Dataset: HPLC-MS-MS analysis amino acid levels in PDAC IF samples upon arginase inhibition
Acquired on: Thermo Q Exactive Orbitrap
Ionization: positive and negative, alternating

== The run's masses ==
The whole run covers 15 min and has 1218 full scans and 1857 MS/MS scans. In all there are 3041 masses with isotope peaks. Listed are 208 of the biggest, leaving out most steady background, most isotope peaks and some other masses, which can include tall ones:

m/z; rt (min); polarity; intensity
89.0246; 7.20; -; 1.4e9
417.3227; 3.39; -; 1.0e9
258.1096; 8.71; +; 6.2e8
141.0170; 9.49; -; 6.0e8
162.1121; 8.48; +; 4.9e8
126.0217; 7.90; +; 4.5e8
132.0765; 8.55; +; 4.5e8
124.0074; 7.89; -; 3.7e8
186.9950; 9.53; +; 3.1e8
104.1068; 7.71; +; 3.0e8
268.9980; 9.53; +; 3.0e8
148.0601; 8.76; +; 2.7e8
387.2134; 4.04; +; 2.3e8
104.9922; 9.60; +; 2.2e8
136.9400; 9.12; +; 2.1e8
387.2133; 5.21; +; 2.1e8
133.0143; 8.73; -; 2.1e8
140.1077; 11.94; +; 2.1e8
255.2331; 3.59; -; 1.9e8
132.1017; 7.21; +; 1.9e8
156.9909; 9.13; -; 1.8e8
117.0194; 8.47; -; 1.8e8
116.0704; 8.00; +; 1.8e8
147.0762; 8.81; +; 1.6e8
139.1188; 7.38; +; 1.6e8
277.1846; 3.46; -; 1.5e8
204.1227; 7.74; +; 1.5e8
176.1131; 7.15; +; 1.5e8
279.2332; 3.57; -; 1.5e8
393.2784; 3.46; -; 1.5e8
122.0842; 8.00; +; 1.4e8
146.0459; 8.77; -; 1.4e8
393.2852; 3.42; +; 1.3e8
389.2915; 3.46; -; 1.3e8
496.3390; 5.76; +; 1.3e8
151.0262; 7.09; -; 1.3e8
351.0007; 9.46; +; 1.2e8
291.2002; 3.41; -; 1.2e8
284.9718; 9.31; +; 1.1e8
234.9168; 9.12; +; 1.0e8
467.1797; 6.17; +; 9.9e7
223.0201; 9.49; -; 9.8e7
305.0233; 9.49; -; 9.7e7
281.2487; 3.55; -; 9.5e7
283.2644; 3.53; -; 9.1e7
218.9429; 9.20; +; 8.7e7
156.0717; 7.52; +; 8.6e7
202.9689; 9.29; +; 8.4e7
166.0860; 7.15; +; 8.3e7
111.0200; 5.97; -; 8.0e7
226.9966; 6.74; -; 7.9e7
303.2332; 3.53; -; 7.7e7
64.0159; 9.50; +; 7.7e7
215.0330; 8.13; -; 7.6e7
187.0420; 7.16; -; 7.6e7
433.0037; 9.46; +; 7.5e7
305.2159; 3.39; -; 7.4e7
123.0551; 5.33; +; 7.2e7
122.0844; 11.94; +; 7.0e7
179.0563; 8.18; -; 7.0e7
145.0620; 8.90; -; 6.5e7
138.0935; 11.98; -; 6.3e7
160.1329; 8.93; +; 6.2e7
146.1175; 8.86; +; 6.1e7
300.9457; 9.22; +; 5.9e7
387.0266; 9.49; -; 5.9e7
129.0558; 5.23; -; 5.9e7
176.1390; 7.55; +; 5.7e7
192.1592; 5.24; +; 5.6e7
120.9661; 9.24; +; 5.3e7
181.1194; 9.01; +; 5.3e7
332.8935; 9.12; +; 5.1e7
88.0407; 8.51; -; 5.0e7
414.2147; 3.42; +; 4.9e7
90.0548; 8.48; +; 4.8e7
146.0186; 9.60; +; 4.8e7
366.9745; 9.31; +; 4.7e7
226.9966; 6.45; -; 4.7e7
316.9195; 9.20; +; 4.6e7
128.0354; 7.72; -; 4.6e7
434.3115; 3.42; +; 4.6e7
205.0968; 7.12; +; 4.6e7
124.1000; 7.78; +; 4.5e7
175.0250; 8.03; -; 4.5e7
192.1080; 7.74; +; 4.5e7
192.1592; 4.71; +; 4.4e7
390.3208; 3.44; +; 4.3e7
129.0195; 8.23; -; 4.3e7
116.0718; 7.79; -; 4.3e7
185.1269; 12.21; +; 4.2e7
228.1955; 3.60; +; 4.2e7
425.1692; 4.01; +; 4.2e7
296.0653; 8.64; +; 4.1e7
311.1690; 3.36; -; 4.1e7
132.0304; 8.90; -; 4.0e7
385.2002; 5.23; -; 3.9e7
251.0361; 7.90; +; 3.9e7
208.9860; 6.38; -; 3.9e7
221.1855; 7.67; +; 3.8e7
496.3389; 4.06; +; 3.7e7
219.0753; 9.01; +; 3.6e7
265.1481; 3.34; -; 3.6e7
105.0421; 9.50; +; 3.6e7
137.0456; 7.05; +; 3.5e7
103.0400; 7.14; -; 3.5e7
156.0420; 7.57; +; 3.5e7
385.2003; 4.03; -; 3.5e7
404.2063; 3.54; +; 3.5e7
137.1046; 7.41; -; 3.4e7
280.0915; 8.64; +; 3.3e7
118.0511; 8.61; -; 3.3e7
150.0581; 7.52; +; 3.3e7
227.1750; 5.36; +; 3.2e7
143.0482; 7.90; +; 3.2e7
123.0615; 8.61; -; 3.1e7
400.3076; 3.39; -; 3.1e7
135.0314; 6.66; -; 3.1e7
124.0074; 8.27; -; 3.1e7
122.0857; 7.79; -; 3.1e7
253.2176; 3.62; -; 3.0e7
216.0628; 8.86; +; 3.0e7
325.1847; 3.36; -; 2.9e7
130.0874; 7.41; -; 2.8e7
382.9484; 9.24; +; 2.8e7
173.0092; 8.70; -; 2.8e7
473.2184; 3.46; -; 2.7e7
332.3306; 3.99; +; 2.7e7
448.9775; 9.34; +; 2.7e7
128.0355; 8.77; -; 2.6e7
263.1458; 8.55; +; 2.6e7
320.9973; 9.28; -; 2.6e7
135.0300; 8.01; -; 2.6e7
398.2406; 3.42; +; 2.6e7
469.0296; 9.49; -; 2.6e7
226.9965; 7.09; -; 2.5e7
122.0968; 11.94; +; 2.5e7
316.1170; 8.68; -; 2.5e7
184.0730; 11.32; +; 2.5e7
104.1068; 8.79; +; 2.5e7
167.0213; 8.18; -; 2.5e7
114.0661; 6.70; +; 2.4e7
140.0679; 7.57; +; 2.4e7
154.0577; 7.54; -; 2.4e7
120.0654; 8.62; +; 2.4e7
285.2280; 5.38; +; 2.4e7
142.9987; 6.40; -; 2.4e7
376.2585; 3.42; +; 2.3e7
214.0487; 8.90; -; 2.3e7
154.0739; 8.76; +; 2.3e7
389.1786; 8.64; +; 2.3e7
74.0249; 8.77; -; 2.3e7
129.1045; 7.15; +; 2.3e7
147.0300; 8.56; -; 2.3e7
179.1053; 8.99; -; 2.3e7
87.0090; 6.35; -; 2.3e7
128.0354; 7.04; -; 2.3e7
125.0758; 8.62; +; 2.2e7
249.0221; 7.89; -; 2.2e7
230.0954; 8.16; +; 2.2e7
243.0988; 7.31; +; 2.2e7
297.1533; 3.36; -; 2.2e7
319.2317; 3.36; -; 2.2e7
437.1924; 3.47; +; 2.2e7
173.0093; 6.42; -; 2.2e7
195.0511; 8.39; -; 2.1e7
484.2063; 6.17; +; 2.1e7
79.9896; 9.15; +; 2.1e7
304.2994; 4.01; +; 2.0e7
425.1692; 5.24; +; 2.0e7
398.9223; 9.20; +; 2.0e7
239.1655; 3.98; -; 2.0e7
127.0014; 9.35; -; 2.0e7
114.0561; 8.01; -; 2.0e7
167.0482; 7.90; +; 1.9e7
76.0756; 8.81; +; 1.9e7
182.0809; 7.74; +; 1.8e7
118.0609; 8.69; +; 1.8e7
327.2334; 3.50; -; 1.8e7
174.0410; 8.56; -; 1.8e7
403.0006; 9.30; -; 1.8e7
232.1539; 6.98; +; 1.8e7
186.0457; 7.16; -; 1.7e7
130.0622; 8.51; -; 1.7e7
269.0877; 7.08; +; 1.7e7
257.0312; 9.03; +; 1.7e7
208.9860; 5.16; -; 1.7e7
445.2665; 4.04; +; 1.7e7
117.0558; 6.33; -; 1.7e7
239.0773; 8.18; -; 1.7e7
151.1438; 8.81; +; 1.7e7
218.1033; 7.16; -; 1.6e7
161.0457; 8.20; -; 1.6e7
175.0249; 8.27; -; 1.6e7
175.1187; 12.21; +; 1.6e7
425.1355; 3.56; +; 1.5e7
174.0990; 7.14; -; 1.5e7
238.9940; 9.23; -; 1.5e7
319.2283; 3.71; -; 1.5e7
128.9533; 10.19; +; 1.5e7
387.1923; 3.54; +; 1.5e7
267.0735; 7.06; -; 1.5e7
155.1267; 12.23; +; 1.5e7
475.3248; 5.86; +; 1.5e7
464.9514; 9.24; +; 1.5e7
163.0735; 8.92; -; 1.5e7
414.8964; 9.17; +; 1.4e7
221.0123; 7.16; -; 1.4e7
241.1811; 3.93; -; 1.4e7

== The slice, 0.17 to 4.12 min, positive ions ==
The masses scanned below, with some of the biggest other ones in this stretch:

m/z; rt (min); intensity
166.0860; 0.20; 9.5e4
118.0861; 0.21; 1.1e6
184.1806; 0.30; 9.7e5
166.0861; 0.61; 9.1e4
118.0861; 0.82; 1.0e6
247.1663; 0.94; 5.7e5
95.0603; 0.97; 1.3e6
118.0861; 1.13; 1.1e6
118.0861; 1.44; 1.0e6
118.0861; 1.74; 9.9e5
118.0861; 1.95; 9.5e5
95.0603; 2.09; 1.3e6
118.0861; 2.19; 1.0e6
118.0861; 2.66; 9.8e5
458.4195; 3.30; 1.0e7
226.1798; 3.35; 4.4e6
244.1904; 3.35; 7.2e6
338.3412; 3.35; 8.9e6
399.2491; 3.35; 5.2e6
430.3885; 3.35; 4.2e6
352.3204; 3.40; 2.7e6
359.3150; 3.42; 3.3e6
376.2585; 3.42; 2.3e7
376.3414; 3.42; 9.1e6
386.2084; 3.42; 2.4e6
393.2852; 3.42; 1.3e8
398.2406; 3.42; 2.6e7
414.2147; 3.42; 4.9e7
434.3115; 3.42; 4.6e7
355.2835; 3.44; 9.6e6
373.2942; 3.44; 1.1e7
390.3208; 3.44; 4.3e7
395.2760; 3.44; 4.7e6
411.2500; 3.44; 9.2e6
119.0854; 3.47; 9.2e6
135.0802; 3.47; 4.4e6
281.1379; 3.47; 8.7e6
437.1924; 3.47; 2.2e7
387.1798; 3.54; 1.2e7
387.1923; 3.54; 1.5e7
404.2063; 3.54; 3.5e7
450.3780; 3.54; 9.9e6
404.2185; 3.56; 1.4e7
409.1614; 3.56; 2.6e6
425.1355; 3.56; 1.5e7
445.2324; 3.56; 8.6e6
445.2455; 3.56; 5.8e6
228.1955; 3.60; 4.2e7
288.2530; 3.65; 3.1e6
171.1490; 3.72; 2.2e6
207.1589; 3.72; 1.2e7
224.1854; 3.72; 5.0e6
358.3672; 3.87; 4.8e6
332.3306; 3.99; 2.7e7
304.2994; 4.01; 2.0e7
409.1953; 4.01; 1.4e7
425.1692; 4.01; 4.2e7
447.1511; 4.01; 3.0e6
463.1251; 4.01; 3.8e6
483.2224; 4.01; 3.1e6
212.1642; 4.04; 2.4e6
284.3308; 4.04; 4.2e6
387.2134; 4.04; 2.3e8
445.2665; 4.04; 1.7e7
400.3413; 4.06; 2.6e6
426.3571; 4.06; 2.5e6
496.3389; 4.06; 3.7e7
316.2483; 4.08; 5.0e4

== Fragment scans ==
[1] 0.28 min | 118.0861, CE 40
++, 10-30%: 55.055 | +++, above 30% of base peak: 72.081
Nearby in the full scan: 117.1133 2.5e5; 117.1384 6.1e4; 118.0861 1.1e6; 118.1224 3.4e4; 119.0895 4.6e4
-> The ion is C5H12NO2+. Confidence 1.00. Class: Carboxylic acids and derivatives.
Assigned peaks: 72.081 C4H10N+ loss of CH2O2; 55.055 C4H7+ loss of CH5NO2

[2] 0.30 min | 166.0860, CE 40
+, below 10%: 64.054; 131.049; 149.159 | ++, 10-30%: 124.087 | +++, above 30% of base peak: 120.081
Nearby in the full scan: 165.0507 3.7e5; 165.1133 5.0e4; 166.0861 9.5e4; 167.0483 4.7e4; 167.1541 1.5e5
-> Likely formula C9H11NO2 ([M+H]+, ion C9H12NO2+). Confidence 0.91.
Assigned peaks: 131.049 C9H7O+ loss of H2O + NH3; 120.081 C8H10N+ loss of CH2O2
Chance of each structure for C9H11NO2 [M+H]+: Phenylalanine, NC(Cc1ccccc1)C(=O)O 0.36; other 0.64

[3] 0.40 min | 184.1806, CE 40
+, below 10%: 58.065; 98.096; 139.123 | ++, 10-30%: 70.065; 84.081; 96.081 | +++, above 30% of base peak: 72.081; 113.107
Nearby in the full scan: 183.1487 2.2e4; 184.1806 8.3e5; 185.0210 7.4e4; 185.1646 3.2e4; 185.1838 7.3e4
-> The ion is C10H22N3+. Confidence 1.00.
Assigned peaks: 139.123 C8H15N2+ loss of C2H7N; 113.107 C6H13N2+ loss of C4H9N; 98.096 C6H12N+ loss of C4H10N2; 96.081 C6H10N+ loss of C4H12N2; 84.081 C5H10N+; 72.081 C4H10N+; 70.065 C4H8N+; 58.065 C3H8N+

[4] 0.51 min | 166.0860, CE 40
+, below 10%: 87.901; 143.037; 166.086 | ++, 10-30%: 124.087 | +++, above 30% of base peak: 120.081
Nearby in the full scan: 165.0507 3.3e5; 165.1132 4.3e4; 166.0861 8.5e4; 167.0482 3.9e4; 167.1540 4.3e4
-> Likely formula C9H11NO2 ([M+H]+, ion C9H12NO2+). Confidence 0.95.
Assigned peaks: 166.086 C9H12NO2+ (precursor); 120.081 C8H10N+ loss of CH2O2
Chance of each structure for C9H11NO2 [M+H]+: Phenylalanine, NC(Cc1ccccc1)C(=O)O 0.30; other 0.70

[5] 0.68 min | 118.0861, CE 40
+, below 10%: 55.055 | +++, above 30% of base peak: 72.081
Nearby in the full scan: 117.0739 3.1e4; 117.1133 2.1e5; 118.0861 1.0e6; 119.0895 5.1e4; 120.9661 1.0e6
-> The ion is C5H12NO2+. Confidence 1.00. Class: Carboxylic acids and derivatives.
Assigned peaks: 72.081 C4H10N+ loss of CH2O2; 55.055 C4H7+ loss of CH5NO2

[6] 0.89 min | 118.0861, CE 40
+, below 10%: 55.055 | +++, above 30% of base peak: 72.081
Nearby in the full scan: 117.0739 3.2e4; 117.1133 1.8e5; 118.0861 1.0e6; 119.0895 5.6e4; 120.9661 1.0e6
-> The ion is C5H12NO2+. Confidence 1.00. Class: Carboxylic acids and derivatives.
Assigned peaks: 72.081 C4H10N+ loss of CH2O2; 55.055 C4H7+ loss of CH5NO2

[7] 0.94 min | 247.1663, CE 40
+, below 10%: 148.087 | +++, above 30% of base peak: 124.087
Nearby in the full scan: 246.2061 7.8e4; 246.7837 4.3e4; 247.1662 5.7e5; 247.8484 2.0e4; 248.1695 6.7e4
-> Ion formula probably C12H19N6+. Confidence 0.74.
Assigned peaks: 148.087 C8H10N3+ loss of C4H9N3; 124.087 C6H10N3+

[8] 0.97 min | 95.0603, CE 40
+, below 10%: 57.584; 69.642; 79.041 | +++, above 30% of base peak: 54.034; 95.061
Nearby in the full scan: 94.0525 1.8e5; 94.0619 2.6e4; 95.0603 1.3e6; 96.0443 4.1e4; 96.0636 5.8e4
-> The ion is C5H7N2+. Confidence 0.99.
Assigned peaks: 95.061 C5H7N2+ (precursor); 54.034 C3H4N+ loss of C2H3N

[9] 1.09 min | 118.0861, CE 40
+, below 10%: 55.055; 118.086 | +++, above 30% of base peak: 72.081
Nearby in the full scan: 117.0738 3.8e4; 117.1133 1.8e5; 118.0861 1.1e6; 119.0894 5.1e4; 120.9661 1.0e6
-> The ion is C5H12NO2+. Confidence 1.00. Class: Carboxylic acids and derivatives.
Assigned peaks: 118.086 C5H12NO2+ (precursor); 72.081 C4H10N+ loss of CH2O2; 55.055 C4H7+ loss of CH5NO2

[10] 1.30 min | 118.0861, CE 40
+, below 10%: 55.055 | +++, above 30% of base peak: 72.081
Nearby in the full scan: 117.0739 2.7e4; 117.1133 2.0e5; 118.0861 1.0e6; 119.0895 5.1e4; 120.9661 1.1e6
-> The ion is C5H12NO2+. Confidence 1.00. Class: Carboxylic acids and derivatives.
Assigned peaks: 72.081 C4H10N+ loss of CH2O2; 55.055 C4H7+ loss of CH5NO2

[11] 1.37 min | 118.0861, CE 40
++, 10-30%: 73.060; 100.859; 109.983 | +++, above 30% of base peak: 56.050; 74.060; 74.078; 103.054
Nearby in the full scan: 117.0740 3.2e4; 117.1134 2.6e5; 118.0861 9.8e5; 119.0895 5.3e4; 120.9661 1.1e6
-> The ion is C5H12NO2+. Confidence 1.00.
Assigned peaks: 74.060 C3H8NO+ loss of C2H4O; 56.050 C3H6N+ loss of C2H6O2

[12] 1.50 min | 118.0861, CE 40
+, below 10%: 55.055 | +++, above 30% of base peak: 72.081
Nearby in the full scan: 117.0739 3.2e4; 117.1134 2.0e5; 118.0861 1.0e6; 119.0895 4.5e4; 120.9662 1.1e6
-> The ion is C5H12NO2+. Confidence 1.00. Class: Carboxylic acids and derivatives.
Assigned peaks: 72.081 C4H10N+ loss of CH2O2; 55.055 C4H7+ loss of CH5NO2

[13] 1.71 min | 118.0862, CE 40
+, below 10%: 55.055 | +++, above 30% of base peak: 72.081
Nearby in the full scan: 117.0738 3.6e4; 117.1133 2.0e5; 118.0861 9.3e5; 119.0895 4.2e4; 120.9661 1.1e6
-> The ion is C5H12NO2+. Confidence 1.00. Class: Carboxylic acids and derivatives.
Assigned peaks: 72.081 C4H10N+ loss of CH2O2; 55.055 C4H7+ loss of CH5NO2

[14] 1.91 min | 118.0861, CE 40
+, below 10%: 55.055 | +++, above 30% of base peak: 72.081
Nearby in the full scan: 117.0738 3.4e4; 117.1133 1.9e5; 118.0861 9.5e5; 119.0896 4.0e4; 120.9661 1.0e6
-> The ion is C5H12NO2+. Confidence 1.00.
Assigned peaks: 72.081 C4H10N+ loss of CH2O2; 55.055 C4H7+ loss of CH5NO2

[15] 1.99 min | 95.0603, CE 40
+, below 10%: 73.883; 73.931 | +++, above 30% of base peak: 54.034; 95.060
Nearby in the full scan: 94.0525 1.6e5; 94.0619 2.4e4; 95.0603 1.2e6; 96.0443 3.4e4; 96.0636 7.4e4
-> The ion is C5H7N2+. Confidence 0.99.
Assigned peaks: 95.060 C5H7N2+ (precursor); 54.034 C3H4N+ loss of C2H3N

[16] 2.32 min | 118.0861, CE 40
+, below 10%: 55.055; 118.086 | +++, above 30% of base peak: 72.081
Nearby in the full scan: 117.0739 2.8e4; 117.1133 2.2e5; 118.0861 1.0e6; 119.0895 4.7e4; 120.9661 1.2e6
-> The ion is C5H12NO2+. Confidence 1.00. Class: Carboxylic acids and derivatives.
Assigned peaks: 118.086 C5H12NO2+ (precursor); 72.081 C4H10N+ loss of CH2O2; 55.055 C4H7+ loss of CH5NO2

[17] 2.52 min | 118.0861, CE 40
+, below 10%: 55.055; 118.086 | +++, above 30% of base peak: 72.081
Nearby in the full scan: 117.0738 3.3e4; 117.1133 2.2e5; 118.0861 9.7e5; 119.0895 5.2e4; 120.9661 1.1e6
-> The ion is C5H12NO2+. Confidence 1.00. Class: Carboxylic acids and derivatives.
Assigned peaks: 118.086 C5H12NO2+ (precursor); 72.081 C4H10N+ loss of CH2O2; 55.055 C4H7+ loss of CH5NO2

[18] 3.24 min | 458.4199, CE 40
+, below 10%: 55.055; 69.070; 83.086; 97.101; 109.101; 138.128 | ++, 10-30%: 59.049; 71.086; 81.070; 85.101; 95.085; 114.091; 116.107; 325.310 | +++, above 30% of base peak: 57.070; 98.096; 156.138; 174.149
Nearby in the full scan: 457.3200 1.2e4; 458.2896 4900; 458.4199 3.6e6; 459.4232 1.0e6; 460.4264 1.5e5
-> The ion is C27H56NO4+. Confidence 0.97. Class: Fatty Acyls.
Assigned peaks: 325.310 C21H41O2+; 174.149 C9H20NO2+; 156.138 C9H18NO+; 138.128 C9H16N+; 116.107 C6H14NO+; 114.091 C6H12NO+; 109.101 C8H13+; 98.096 C6H12N+; 97.101 C7H13+; 95.085 C7H11+; 85.101 C6H13+; 83.086 C6H11+; 81.070 C6H9+; 71.086 C5H11+; 69.070 C5H9+; 59.049 C3H7O+; 57.070 C4H9+; 55.055 C4H7+

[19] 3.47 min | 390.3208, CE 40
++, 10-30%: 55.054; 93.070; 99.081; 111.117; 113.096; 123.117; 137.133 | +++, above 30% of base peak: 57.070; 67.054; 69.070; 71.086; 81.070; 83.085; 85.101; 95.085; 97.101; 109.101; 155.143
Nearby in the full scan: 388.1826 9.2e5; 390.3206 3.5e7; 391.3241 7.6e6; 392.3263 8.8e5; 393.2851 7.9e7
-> The ion is C21H44NO5+. Confidence 0.99.
Assigned peaks: 155.143 C10H19O+; 137.133 C10H17+; 123.117 C9H15+; 113.096 C7H13O+; 111.117 C8H15+; 109.101 C8H13+; 99.081 C6H11O+; 97.101 C7H13+; 95.085 C7H11+; 93.070 C7H9+; 85.101 C6H13+; 83.085 C6H11+; 81.070 C6H9+; 71.086 C5H11+; 69.070 C5H9+; 67.054 C5H7+; 57.070 C4H9+; 55.054 C4H7+

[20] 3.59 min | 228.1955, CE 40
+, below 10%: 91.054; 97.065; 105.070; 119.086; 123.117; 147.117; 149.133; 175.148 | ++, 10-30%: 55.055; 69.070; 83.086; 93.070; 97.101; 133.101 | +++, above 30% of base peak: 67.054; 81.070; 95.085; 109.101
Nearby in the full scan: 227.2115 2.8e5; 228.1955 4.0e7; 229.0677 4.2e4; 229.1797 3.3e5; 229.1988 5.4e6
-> The ion is C13H26NO2+. Confidence 1.00.
Assigned peaks: 175.148 C13H19+ loss of 2 H2O + NH3; 149.133 C11H17+; 147.117 C11H15+; 133.101 C10H13+; 123.117 C9H15+; 119.086 C9H11+; 109.101 C8H13+; 105.070 C8H9+; 97.101 C7H13+; 97.065 C6H9O+; 95.085 C7H11+; 93.070 C7H9+; 91.054 C7H7+; 83.086 C6H11+; 81.070 C6H9+; 69.070 C5H9+; 67.054 C5H7+; 55.055 C4H7+

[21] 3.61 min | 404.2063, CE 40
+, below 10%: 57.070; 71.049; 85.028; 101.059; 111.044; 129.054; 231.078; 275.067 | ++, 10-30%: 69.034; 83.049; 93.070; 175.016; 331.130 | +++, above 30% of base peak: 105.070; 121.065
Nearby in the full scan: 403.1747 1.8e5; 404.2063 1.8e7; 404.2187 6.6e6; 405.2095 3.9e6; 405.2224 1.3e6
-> Likely formula C22H26O6 ([M+NH4]+, ion C22H30NO6+). Confidence 0.94.
Assigned peaks: 129.054 C6H9O3+; 121.065 C8H9O+; 111.044 C6H7O2+; 105.070 C8H9+; 101.059 C5H9O2+; 93.070 C7H9+; 85.028 C4H5O2+; 83.049 C5H7O+; 71.049 C4H7O+; 69.034 C4H5O+; 57.070 C4H9+
Chance of each structure for C22H26O6 [M+NH4]+: Cc1ccc(C2OC3COC(c4ccc(C)cc4)OC3C(C(O)CO)O2)cc1 0.47; Cc1ccc(C2OCC(C(O)C(O)C3COC(c4ccc(C)cc4)O3)O2)cc1 0.09; Cc1ccccc1C1OC2COC(c3ccccc3C)OC2C(C(O)CO)O1 0.04; Cc1ccc(C2OCC(C3OC(c4ccc(C)cc4)OC3C(O)CO)O2)cc1 0.03; other 0.37

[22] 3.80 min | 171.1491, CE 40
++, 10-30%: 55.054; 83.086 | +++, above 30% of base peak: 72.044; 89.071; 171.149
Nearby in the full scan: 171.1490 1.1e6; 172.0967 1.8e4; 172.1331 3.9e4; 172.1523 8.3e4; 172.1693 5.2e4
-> Likely formula C9H18N2O ([M+H]+, ion C9H19N2O+). Confidence 0.90.
Assigned peaks: 171.149 C9H19N2O+ (precursor); 89.071 C3H9N2O+ loss of C6H10; 83.086 C6H11+ loss of C3H8N2O; 72.044 C3H6NO+ loss of C6H13N; 55.054 C4H7+
Chance of each structure for C9H18N2O [M+H]+: 3-Cyclohexyl-1,1-dimethylurea, CN(C)C(=O)NC1CCCCC1 0.14; other 0.86

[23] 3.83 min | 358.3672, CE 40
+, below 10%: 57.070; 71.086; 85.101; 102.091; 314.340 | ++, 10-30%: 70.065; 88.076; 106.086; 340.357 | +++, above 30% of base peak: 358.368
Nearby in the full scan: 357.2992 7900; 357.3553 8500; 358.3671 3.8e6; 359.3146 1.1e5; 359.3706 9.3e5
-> The ion is C22H48NO2+. Confidence 1.00.
Assigned peaks: 358.368 C22H48NO2+ (precursor); 340.357 C22H46NO+ loss of H2O; 85.101 C6H13+; 71.086 C5H11+; 57.070 C4H9+

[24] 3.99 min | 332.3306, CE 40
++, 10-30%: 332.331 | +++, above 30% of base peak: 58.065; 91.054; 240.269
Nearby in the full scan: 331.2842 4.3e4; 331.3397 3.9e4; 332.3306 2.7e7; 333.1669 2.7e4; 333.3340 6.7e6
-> The ion is C23H42N+. Confidence 1.00.
Assigned peaks: 332.331 C23H42N+ (precursor); 240.269 C16H34N+ loss of C7H8; 91.054 C7H7+; 58.065 C3H8N+

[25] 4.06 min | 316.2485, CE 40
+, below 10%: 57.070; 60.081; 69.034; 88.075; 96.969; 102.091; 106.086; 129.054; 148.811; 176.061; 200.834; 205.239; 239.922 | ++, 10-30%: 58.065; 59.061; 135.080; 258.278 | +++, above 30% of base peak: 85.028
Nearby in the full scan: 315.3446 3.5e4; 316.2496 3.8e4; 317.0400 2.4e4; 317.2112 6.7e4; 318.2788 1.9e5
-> The ion is C17H34NO4+. Confidence 1.00. Class: Fatty Acyls.
Assigned peaks: 135.080 C9H11O+; 129.054 C6H9O3+; 106.086 C4H12NO2+; 102.091 C5H12NO+; 88.075 C4H10NO+; 85.028 C4H5O2+; 69.034 C4H5O+; 60.081 C3H10N+; 58.065 C3H8N+; 57.070 C4H9+

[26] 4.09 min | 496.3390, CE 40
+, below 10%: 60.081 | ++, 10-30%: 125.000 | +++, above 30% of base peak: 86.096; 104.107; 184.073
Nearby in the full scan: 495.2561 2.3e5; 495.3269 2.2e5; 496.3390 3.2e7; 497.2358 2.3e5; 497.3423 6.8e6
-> [M+H]+ of LPC 16:0, C24H50NO7P (rule-based lipid annotation). The spectrum gives chain length, not branching or attachment site.
Assigned peaks: 184.073 C5H15NO4P+; 125.000 C2H6O4P+; 104.107 C5H14NO+; 86.096 C5H12N+; 60.081 C3H10N+

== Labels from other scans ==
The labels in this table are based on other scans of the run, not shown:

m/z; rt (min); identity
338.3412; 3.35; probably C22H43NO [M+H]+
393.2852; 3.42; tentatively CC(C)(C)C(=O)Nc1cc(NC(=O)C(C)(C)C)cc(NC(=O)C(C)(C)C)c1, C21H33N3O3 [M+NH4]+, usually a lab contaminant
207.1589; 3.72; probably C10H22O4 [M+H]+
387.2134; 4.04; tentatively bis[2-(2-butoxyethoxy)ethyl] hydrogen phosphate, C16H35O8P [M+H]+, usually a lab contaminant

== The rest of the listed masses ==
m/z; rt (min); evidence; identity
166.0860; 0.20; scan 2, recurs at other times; probably C9H11NO2 [M+H]+ (perhaps background, or a peak's tail)
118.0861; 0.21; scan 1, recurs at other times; C5H12NO2+ (perhaps background, or a peak's tail)
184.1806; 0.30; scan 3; C10H22N3+
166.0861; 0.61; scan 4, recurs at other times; probably C9H11NO2 [M+H]+ (perhaps background, or a peak's tail)
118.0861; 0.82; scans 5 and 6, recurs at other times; C5H12NO2+ (perhaps background, or a peak's tail)
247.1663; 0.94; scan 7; tentatively C12H19N6+
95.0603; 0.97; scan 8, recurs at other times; C5H7N2+ (perhaps background, or a peak's tail)
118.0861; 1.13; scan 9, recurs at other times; C5H12NO2+ (perhaps background, or a peak's tail)
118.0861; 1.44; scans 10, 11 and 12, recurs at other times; C5H12NO2+ (perhaps background, or a peak's tail)
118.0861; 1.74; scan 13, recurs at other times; C5H12NO2+ (perhaps background, or a peak's tail)
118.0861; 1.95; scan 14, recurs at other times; C5H12NO2+ (perhaps background, or a peak's tail)
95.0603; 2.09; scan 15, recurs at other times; C5H7N2+ (perhaps background, or a peak's tail)
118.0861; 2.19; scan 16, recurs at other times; C5H12NO2+ (perhaps background, or a peak's tail)
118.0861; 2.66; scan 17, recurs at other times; C5H12NO2+ (perhaps background, or a peak's tail)
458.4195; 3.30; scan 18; C27H56NO4+
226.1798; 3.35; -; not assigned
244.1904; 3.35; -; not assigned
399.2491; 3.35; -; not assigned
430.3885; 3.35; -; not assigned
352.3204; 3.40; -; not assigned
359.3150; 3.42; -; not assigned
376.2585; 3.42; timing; probably [M+H]+ of the molecule that gives 393.2852 (C21H33N3O3), usually a lab contaminant
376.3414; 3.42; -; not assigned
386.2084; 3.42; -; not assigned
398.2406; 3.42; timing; probably [M+Na]+ of the molecule that gives 393.2852 (C21H33N3O3), usually a lab contaminant
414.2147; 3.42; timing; probably [M+K]+ of the molecule that gives 393.2852 (C21H33N3O3), usually a lab contaminant
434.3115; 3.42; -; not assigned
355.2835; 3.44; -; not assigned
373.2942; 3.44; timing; probably [M+H]+ of the molecule that gives 390.3208 (C21H40O5)
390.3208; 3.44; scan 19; C21H44NO5+, which with 373.2942, 395.2760 and 411.2500 fits [M+NH4]+ of C21H40O5
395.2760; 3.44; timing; probably [M+Na]+ of the molecule that gives 390.3208 (C21H40O5)
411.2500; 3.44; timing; probably [M+K]+ of the molecule that gives 390.3208 (C21H40O5)
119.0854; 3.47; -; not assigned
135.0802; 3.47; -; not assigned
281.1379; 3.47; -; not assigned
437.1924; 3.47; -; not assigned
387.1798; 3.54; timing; probably [M+H]+ of the molecule that gives 404.2063 (C22H26O6)
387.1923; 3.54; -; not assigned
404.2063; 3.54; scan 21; probably C22H26O6 [M+NH4]+
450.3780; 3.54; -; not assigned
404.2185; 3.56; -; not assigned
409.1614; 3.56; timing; probably [M+Na]+ of the molecule that gives 404.2063 (C22H26O6)
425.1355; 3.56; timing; probably [M+K]+ of the molecule that gives 404.2063 (C22H26O6)
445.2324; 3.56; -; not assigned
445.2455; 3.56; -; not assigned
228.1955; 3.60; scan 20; C13H26NO2+
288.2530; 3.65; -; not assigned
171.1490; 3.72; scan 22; probably C9H18N2O [M+H]+
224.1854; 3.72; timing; probably [M+NH4]+ of the molecule that gives 207.1589 (C10H22O4)
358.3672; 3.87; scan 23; C22H48NO2+
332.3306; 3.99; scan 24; C23H42N+
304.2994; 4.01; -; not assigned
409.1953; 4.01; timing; probably [M+Na]+ of the molecule that gives 387.2134 (C16H35O8P), usually a lab contaminant
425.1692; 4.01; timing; probably [M+K]+ of the molecule that gives 387.2134 (C16H35O8P), usually a lab contaminant
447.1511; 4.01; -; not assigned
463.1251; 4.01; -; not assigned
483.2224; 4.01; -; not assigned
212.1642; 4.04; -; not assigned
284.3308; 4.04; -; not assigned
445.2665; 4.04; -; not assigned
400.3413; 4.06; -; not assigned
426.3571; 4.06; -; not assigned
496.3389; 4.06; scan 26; LPC 16:0, C24H50NO7P [M+H]+
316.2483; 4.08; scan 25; C17H34NO4+

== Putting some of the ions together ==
- At 3.42 min, 4 masses probably come from one molecule, tentatively CC(C)(C)C(=O)Nc1cc(NC(=O)C(C)(C)C)cc(NC(=O)C(C)(C)C)c1 (C21H33N3O3), usually a lab contaminant: 393.2852 [M+NH4]+, 376.2585 [M+H]+, 398.2406 [M+Na]+ and 414.2147 [M+K]+.
- At 3.44 min, 4 masses probably come from one molecule, C21H40O5: 390.3208 [M+NH4]+, 373.2942 [M+H]+, 395.2760 [M+Na]+ and 411.2500 [M+K]+.
- At 3.54 min, 4 masses probably come from one molecule, C22H26O6: 404.2063 [M+NH4]+, 387.1798 [M+H]+, 409.1614 [M+Na]+ and 425.1355 [M+K]+.
- At 3.72 min, 2 masses probably come from one molecule, C10H22O4: 207.1589 [M+H]+ and 224.1854 [M+NH4]+.
- At 4.04 min, 3 masses probably come from one molecule, tentatively bis[2-(2-butoxyethoxy)ethyl] hydrogen phosphate (C16H35O8P), usually a lab contaminant: 387.2134 [M+H]+, 409.1953 [M+Na]+ and 425.1692 [M+K]+.